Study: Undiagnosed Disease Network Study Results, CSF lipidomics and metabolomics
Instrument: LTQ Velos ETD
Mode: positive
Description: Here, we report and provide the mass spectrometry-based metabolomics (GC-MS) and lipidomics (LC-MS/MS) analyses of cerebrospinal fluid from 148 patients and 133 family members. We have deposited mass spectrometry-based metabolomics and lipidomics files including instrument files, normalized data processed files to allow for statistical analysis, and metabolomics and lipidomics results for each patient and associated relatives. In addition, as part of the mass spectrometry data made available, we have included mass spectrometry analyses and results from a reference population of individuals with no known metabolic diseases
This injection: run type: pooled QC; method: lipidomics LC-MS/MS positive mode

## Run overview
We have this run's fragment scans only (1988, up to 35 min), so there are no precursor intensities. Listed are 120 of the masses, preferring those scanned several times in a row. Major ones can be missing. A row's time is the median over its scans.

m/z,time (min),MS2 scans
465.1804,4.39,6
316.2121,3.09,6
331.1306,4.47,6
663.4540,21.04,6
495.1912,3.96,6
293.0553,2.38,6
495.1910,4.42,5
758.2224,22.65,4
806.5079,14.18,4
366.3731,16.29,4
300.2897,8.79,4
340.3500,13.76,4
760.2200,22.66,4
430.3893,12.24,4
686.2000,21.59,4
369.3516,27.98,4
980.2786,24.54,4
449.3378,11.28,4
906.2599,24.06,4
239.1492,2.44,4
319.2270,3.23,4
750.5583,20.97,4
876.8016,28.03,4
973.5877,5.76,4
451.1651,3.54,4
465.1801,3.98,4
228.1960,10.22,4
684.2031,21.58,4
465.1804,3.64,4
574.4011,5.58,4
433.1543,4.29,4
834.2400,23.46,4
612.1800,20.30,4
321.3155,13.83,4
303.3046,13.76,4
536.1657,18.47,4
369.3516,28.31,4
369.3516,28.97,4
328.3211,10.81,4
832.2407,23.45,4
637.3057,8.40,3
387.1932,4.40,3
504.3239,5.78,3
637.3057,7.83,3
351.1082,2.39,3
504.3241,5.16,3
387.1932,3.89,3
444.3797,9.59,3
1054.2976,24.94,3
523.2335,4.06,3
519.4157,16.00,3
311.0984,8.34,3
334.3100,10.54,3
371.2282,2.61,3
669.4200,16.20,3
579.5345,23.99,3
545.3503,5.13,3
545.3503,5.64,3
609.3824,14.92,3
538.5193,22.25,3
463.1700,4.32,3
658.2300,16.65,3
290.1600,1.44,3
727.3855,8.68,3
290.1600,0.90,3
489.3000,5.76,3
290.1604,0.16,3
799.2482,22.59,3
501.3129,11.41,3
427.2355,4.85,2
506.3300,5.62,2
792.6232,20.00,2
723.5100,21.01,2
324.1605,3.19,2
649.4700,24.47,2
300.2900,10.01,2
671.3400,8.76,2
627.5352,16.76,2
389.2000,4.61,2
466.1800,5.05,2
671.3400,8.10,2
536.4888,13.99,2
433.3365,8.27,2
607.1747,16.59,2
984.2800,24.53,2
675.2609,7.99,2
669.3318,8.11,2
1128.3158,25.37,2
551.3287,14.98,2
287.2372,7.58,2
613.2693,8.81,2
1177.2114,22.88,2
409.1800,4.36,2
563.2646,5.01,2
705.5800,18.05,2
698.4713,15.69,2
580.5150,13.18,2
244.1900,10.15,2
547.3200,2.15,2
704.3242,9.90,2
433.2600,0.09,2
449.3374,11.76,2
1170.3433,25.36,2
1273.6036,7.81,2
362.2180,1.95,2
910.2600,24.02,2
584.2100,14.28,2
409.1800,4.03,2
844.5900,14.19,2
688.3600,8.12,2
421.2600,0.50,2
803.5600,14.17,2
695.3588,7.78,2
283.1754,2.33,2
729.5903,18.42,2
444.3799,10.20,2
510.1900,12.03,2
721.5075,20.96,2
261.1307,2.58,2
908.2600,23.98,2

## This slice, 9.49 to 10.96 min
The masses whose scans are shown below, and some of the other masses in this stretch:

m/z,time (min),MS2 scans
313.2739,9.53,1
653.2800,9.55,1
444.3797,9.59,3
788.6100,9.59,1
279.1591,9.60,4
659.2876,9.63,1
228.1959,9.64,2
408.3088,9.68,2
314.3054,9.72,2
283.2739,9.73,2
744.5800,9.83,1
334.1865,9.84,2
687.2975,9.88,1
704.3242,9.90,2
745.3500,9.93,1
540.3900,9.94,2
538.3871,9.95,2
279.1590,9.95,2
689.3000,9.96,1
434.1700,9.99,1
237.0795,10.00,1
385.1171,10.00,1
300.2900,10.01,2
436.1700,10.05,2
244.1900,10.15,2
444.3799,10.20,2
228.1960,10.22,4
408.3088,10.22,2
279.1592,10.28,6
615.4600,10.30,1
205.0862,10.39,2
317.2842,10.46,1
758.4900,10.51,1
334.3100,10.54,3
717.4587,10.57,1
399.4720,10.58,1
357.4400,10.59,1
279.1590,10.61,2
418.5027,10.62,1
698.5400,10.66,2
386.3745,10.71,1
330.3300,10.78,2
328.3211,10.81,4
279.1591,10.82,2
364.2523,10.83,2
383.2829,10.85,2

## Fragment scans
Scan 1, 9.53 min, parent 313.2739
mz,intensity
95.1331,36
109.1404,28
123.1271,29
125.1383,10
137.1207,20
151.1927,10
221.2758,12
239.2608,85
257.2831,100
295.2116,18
Tentative composition C19H37O3+.

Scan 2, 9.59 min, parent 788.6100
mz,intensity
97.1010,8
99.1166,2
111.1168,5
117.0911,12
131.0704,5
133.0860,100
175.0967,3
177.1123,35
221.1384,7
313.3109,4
[M+NH4]+ of C40H82O13; a weak lead is CCCCCCCCCCCCCCCCOCCOCCOCCOCCOCCOCCOCCOCCOCCOCCOCCOCCO or something close to it. Class: Organooxygen compounds.
Fragment ions: m/z 97.1010 C7H13+; m/z 111.1168 C8H15+; m/z 117.0911 C6H13O2+; m/z 131.0704 C6H11O3+; m/z 133.0860 C6H13O3+; m/z 177.1123 C8H17O4+; m/z 221.1384 C10H21O5+; m/z 313.3109 C20H41O2+

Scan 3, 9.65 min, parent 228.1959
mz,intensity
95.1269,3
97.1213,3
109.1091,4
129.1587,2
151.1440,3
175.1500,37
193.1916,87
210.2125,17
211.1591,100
Ion formula C13H26NO2+; adduct and structure open. A better scan would help confirm this. Some main peaks are unassigned, so the spectrum may be mixed.

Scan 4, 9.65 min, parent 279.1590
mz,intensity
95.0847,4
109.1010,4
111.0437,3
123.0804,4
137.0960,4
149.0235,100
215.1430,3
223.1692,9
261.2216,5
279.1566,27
Likely formula C16H22O4 ([M+H]+, ion C16H23O4+). Class: Benzene and substituted derivatives.
Fragment ions: m/z 109.1010 C8H13+; m/z 149.0235 C8H5O3+; m/z 223.1692 C14H23O2+ (C2O2 lost); m/z 279.1566 C16H23O4+ (precursor)

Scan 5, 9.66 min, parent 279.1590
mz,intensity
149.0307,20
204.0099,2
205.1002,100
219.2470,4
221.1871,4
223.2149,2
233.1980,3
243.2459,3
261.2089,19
Ion formula C16H23O4+; adduct and structure open. A better scan would help confirm this.

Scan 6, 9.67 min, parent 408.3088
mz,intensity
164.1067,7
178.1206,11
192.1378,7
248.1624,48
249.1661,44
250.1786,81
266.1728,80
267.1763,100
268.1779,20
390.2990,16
Tentative composition C22H43NNaO4+. This ion alone may not settle the call.
Fragment ions: m/z 164.1067 C10H14NO+; m/z 178.1206 C9H17NNaO+; m/z 192.1378 C12H18NO+; m/z 248.1624 C13H23NNaO2+; m/z 250.1786 C13H25NNaO2+; m/z 266.1728 C13H25NNaO3+; m/z 390.2990 C22H41NNaO3+ (H2O lost)

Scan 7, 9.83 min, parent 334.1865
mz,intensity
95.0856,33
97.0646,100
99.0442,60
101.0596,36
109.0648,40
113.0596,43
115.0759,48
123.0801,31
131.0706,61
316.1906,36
Tentative composition C15H28NO7+. This spectrum alone may not be enough to confirm it.
Fragment ions: m/z 95.0856 C7H11+; m/z 97.0646 C6H9O+; m/z 99.0442 C5H7O2+; m/z 101.0596 C5H9O2+; m/z 109.0648 C7H9O+; m/z 113.0596 C6H9O2+; m/z 115.0759 C6H11O2+; m/z 123.0801 C8H11O+; m/z 131.0706 C6H11O3+

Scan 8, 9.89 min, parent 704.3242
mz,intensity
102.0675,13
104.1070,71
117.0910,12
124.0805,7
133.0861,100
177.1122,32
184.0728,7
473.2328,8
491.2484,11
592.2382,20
Fragments with one fitting formula: 133.0861 C6H13O3+, 117.0910 C6H13O2+, 104.1070 C5H14NO+. Formula: undetermined. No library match.

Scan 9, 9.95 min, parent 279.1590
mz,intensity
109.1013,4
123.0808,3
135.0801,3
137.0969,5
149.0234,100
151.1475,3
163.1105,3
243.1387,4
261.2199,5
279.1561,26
Likely formula C16H22O4 ([M+H]+, ion C16H23O4+). Class: Benzene and substituted derivatives.
Fragment ions: m/z 109.1013 C8H13+; m/z 137.0969 C9H13O+; m/z 149.0234 C8H5O3+

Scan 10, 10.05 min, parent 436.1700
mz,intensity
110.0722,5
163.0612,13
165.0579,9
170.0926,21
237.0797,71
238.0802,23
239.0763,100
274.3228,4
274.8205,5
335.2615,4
Fragments with one fitting formula: 170.0926 C7H12N3O2+, 163.0612 C7H7N4O+. Formula: undetermined. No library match.

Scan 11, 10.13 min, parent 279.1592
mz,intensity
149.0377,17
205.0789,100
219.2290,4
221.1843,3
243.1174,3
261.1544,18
Ion formula C16H23O4+; adduct and structure open. A better scan would help confirm this. Some main peaks are unassigned, so the spectrum may be mixed.

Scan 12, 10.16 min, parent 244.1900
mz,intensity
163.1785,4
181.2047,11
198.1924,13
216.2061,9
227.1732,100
Tentative composition C13H26NO3+. A better scan would help confirm this. Some main peaks are unassigned, so the spectrum may be mixed.

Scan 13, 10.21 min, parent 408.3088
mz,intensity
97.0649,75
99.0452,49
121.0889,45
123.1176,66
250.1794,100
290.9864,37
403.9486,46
Tentative composition C22H43NNaO4+. A better scan would help confirm this.
Fragment ions: m/z 97.0649 C6H9O+; m/z 99.0452 C5H7O2+; m/z 121.0889 C8H11N+•; m/z 123.1176 C9H15+

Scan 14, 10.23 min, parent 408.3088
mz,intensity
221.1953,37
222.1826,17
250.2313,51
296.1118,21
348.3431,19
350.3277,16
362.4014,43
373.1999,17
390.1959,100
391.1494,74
Tentative composition C22H43NNaO4+. A better scan would help confirm this. Some main peaks are unassigned, so the spectrum may be mixed.

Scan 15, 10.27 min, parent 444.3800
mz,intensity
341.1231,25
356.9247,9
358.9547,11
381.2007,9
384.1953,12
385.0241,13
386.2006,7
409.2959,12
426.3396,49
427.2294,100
Reads as siloxane background ion. A better scan would help confirm this.

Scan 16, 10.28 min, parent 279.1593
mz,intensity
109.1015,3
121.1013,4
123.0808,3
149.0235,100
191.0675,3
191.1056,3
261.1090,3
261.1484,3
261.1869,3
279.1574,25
[M+H]+ of C16H22O4; a weak lead is Dibutyl phthalate, CCCCOC(=O)c1ccccc1C(=O)OCCCC or something close to it. Class: Benzene and substituted derivatives.
Fragment ions: m/z 149.0235 C8H5O3+; m/z 279.1574 C16H23O4+ (precursor)

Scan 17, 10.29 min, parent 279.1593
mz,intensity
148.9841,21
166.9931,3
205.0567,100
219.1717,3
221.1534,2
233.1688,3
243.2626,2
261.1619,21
Ion formula C16H23O4+; adduct and structure open. A better scan would help confirm this. Some main peaks are unassigned, so the spectrum may be mixed.

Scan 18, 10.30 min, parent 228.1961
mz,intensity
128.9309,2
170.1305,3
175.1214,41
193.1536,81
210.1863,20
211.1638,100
Tentative composition C13H26NO2+. Some main peaks are unassigned, so the spectrum may be mixed.

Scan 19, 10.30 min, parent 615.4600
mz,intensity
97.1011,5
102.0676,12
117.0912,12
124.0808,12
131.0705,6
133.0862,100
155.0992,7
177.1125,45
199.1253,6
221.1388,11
Fragments with one fitting formula: 133.0862 C6H13O3+, 131.0705 C6H11O3+, 117.0912 C6H13O2+, 97.1011 C7H13+. Candidate ion formulas, none certain: C36H64NaO6+ 0.13. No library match.

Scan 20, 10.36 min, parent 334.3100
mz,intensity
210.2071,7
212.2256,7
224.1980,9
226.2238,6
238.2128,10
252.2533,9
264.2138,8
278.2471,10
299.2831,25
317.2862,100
Tentative composition C22H40NO+. A better scan would help confirm this.

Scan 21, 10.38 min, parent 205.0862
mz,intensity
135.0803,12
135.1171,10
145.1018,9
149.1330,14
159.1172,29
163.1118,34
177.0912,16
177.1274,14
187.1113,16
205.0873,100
Tentative composition C12H13O3+. A better scan would help confirm this.

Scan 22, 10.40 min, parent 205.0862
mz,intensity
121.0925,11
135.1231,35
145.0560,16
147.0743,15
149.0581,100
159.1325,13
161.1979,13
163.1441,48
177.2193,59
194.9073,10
Tentative composition C12H13O3+. A better scan would help confirm this. Some main peaks are unassigned, so the spectrum may be mixed.

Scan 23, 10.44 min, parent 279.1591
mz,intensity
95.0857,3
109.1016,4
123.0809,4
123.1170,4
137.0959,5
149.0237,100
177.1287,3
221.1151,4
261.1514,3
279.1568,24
[M+H]+ of C16H22O4; a weak lead is Dibutyl phthalate, CCCCOC(=O)c1ccccc1C(=O)OCCCC or something close to it. Class: Benzene and substituted derivatives.
Fragment ions: m/z 109.1016 C8H13+; m/z 137.0959 C9H13O+; m/z 149.0237 C8H5O3+; m/z 279.1568 C16H23O4+ (precursor)

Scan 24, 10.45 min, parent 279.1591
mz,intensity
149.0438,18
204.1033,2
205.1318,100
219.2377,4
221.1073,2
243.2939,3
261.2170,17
Ion formula C16H23O4+; adduct and structure open. A better scan would help confirm this. Some main peaks are unassigned, so the spectrum may be mixed.

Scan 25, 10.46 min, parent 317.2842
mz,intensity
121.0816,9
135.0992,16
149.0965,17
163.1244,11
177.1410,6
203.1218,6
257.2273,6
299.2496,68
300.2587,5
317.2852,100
Ion formula C22H37O+; adduct and structure open. A better scan would help confirm this.

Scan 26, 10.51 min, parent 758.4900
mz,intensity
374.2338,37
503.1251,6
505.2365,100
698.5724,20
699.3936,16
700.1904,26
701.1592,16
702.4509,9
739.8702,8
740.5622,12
Candidate ion formulas, none certain: C36H72NO15+ 0.18. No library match.

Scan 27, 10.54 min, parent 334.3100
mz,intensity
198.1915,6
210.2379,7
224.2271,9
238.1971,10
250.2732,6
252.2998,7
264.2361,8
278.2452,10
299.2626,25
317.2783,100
Tentative composition C22H40NO+. A better scan would help confirm this. Some main peaks are unassigned, so the spectrum may be mixed.

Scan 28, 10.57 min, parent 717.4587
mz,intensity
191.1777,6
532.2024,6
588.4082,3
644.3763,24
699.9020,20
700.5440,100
Tentative composition C42H61N4O6+. A better scan would help confirm this. Some main peaks are unassigned, so the spectrum may be mixed.

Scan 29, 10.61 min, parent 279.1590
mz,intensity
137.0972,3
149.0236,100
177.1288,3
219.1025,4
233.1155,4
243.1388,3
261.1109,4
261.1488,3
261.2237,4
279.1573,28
[M+H]+ of C16H22O4; probably Dibutyl phthalate, CCCCOC(=O)c1ccccc1C(=O)OCCCC or a near isomer. Class: Benzene and substituted derivatives. A better scan would help confirm this.
Fragment ions: m/z 149.0236 C8H5O3+; m/z 279.1573 C16H23O4+ (precursor)

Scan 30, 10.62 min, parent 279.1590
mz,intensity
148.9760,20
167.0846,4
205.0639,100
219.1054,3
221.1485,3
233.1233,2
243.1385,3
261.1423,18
Ion formula C16H23O4+; adduct and structure open. A better scan would help confirm this. Some main peaks are unassigned, so the spectrum may be mixed.

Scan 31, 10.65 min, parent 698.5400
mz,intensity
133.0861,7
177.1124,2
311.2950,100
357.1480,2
[M+NH4]+ of C36H72O11; a weak lead is CCCCCCCCCCCCCCCCCC(=O)OCCOCCOCCOCCOCCOCCOCCOCCOCCO or something close to it. Class: Fatty Acyls.
Fragment ions: m/z 133.0861 C6H13O3+; m/z 311.2950 C20H39O2+

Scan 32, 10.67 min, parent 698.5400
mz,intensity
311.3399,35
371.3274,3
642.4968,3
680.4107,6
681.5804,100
Tentative composition C36H76NO11+. A better scan would help confirm this. Some main peaks are unassigned, so the spectrum may be mixed.

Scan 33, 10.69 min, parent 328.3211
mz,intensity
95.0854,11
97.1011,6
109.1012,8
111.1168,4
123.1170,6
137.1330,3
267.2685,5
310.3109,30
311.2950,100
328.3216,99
[M+H]+ of C20H41NO2; probably NAE 18:0, CCCCCCCCCCCCCCCCCC(=O)NCCO or a near isomer. Class: Organonitrogen compounds.
Fragment ions: m/z 95.0854 C7H11+; m/z 97.1011 C7H13+; m/z 109.1012 C8H13+; m/z 123.1170 C9H15+; m/z 267.2685 C18H35O+ (C2H7NO lost); m/z 310.3109 C20H40NO+ (H2O lost); m/z 311.2950 C20H39O2+ (NH3 lost); m/z 328.3216 C20H42NO2+ (precursor)

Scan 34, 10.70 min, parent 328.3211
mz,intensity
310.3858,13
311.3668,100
Tentative composition C20H42NO2+. Some main peaks are unassigned, so the spectrum may be mixed.

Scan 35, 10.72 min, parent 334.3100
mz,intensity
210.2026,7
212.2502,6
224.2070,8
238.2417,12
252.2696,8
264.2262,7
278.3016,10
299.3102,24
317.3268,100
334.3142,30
Tentative composition C22H40NO+. A better scan would help confirm this. Some main peaks are unassigned, so the spectrum may be mixed.

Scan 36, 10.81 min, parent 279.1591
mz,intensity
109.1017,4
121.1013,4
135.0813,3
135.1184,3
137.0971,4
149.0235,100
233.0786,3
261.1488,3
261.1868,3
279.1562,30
[M+H]+ of C16H22O4; a weak lead is Dibutyl phthalate, CCCCOC(=O)c1ccccc1C(=O)OCCCC or something close to it. Class: Benzene and substituted derivatives.
Fragment ions: m/z 137.0971 C9H13O+; m/z 149.0235 C8H5O3+; m/z 279.1562 C16H23O4+ (precursor)

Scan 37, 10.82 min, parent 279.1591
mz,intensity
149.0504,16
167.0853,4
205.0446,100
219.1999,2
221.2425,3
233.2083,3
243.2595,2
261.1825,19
Ion formula C16H23O4+; adduct and structure open. A better scan would help confirm this. Some main peaks are unassigned, so the spectrum may be mixed.

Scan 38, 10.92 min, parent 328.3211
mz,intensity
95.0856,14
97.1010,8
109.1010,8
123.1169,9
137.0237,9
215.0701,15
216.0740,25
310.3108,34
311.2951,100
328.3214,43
[M+H]+ of C20H41NO2; probably NAE 18:0, CCCCCCCCCCCCCCCCCC(=O)NCCO or a near isomer. Class: Organonitrogen compounds.
Fragment ions: m/z 95.0856 C7H11+; m/z 97.1010 C7H13+; m/z 109.1010 C8H13+; m/z 123.1169 C9H15+; m/z 310.3108 C20H40NO+ (H2O lost); m/z 311.2951 C20H39O2+ (NH3 lost); m/z 328.3214 C20H42NO2+ (precursor)

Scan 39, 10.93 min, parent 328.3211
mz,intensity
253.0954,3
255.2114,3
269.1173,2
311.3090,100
Ion formula C20H42NO2+; adduct and structure open. Some main peaks are unassigned, so the spectrum may be mixed.

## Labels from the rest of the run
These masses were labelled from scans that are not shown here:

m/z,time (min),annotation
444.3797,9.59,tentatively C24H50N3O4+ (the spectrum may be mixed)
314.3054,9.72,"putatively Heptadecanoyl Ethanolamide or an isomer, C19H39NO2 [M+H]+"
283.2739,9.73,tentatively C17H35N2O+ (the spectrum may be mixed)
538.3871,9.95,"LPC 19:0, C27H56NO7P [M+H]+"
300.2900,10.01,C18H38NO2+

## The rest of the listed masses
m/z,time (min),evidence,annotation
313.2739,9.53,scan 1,tentatively C19H37O3+
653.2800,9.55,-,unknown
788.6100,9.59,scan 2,"tentatively CCCCCCCCCCCCCCCCOCCOCCOCCOCCOCCOCCOCCOCCOCCOCCOCCOCCO or an isomer, C40H82O13 [M+NH4]+, usually a lab contaminant"
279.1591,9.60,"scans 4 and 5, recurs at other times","probably C16H22O4 [M+H]+ (perhaps background, or a peak's tail)"
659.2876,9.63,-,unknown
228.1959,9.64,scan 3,probably C13H26NO2+ (the spectrum may be mixed)
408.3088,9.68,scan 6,tentatively C22H43NNaO4+
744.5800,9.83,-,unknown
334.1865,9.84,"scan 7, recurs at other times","tentatively C15H28NO7+ (perhaps background, or a peak's tail)"
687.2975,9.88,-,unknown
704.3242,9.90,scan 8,unknown
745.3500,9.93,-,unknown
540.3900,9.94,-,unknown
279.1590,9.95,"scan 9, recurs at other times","probably C16H22O4 [M+H]+ (perhaps background, or a peak's tail)"
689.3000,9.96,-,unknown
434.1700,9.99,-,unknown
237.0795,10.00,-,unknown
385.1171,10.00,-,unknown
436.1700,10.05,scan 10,unknown
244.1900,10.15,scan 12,tentatively C13H26NO3+ (the spectrum may be mixed)
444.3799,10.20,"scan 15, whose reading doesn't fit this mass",unknown
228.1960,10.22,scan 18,tentatively C13H26NO2+ (the spectrum may be mixed)
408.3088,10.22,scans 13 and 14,tentatively C22H43NNaO4+
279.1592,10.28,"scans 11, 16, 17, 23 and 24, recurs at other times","tentatively Dibutyl phthalate or an isomer, C16H22O4 [M+H]+, usually a lab contaminant (perhaps background, or a peak's tail)"
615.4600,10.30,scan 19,unknown
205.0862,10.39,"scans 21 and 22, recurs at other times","tentatively C12H13O3+ (perhaps background, or a peak's tail)"
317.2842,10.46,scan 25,probably C22H37O+
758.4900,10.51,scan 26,unknown
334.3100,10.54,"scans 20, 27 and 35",tentatively C22H40NO+
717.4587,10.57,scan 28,tentatively C42H61N4O6+ (the spectrum may be mixed)
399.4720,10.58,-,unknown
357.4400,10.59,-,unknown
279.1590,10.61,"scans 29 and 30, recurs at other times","likely Dibutyl phthalate or an isomer, C16H22O4 [M+H]+, usually a lab contaminant (perhaps background, or a peak's tail)"
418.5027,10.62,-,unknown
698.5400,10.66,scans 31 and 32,"tentatively CCCCCCCCCCCCCCCCCC(=O)OCCOCCOCCOCCOCCOCCOCCOCCOCCO or an isomer, C36H72O11 [M+NH4]+, usually a lab contaminant"
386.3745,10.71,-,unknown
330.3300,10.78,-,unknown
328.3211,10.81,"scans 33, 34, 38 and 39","likely NAE 18:0 or an isomer, C20H41NO2 [M+H]+"
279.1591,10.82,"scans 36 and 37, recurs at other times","tentatively Dibutyl phthalate or an isomer, C16H22O4 [M+H]+, usually a lab contaminant (perhaps background, or a peak's tail)"
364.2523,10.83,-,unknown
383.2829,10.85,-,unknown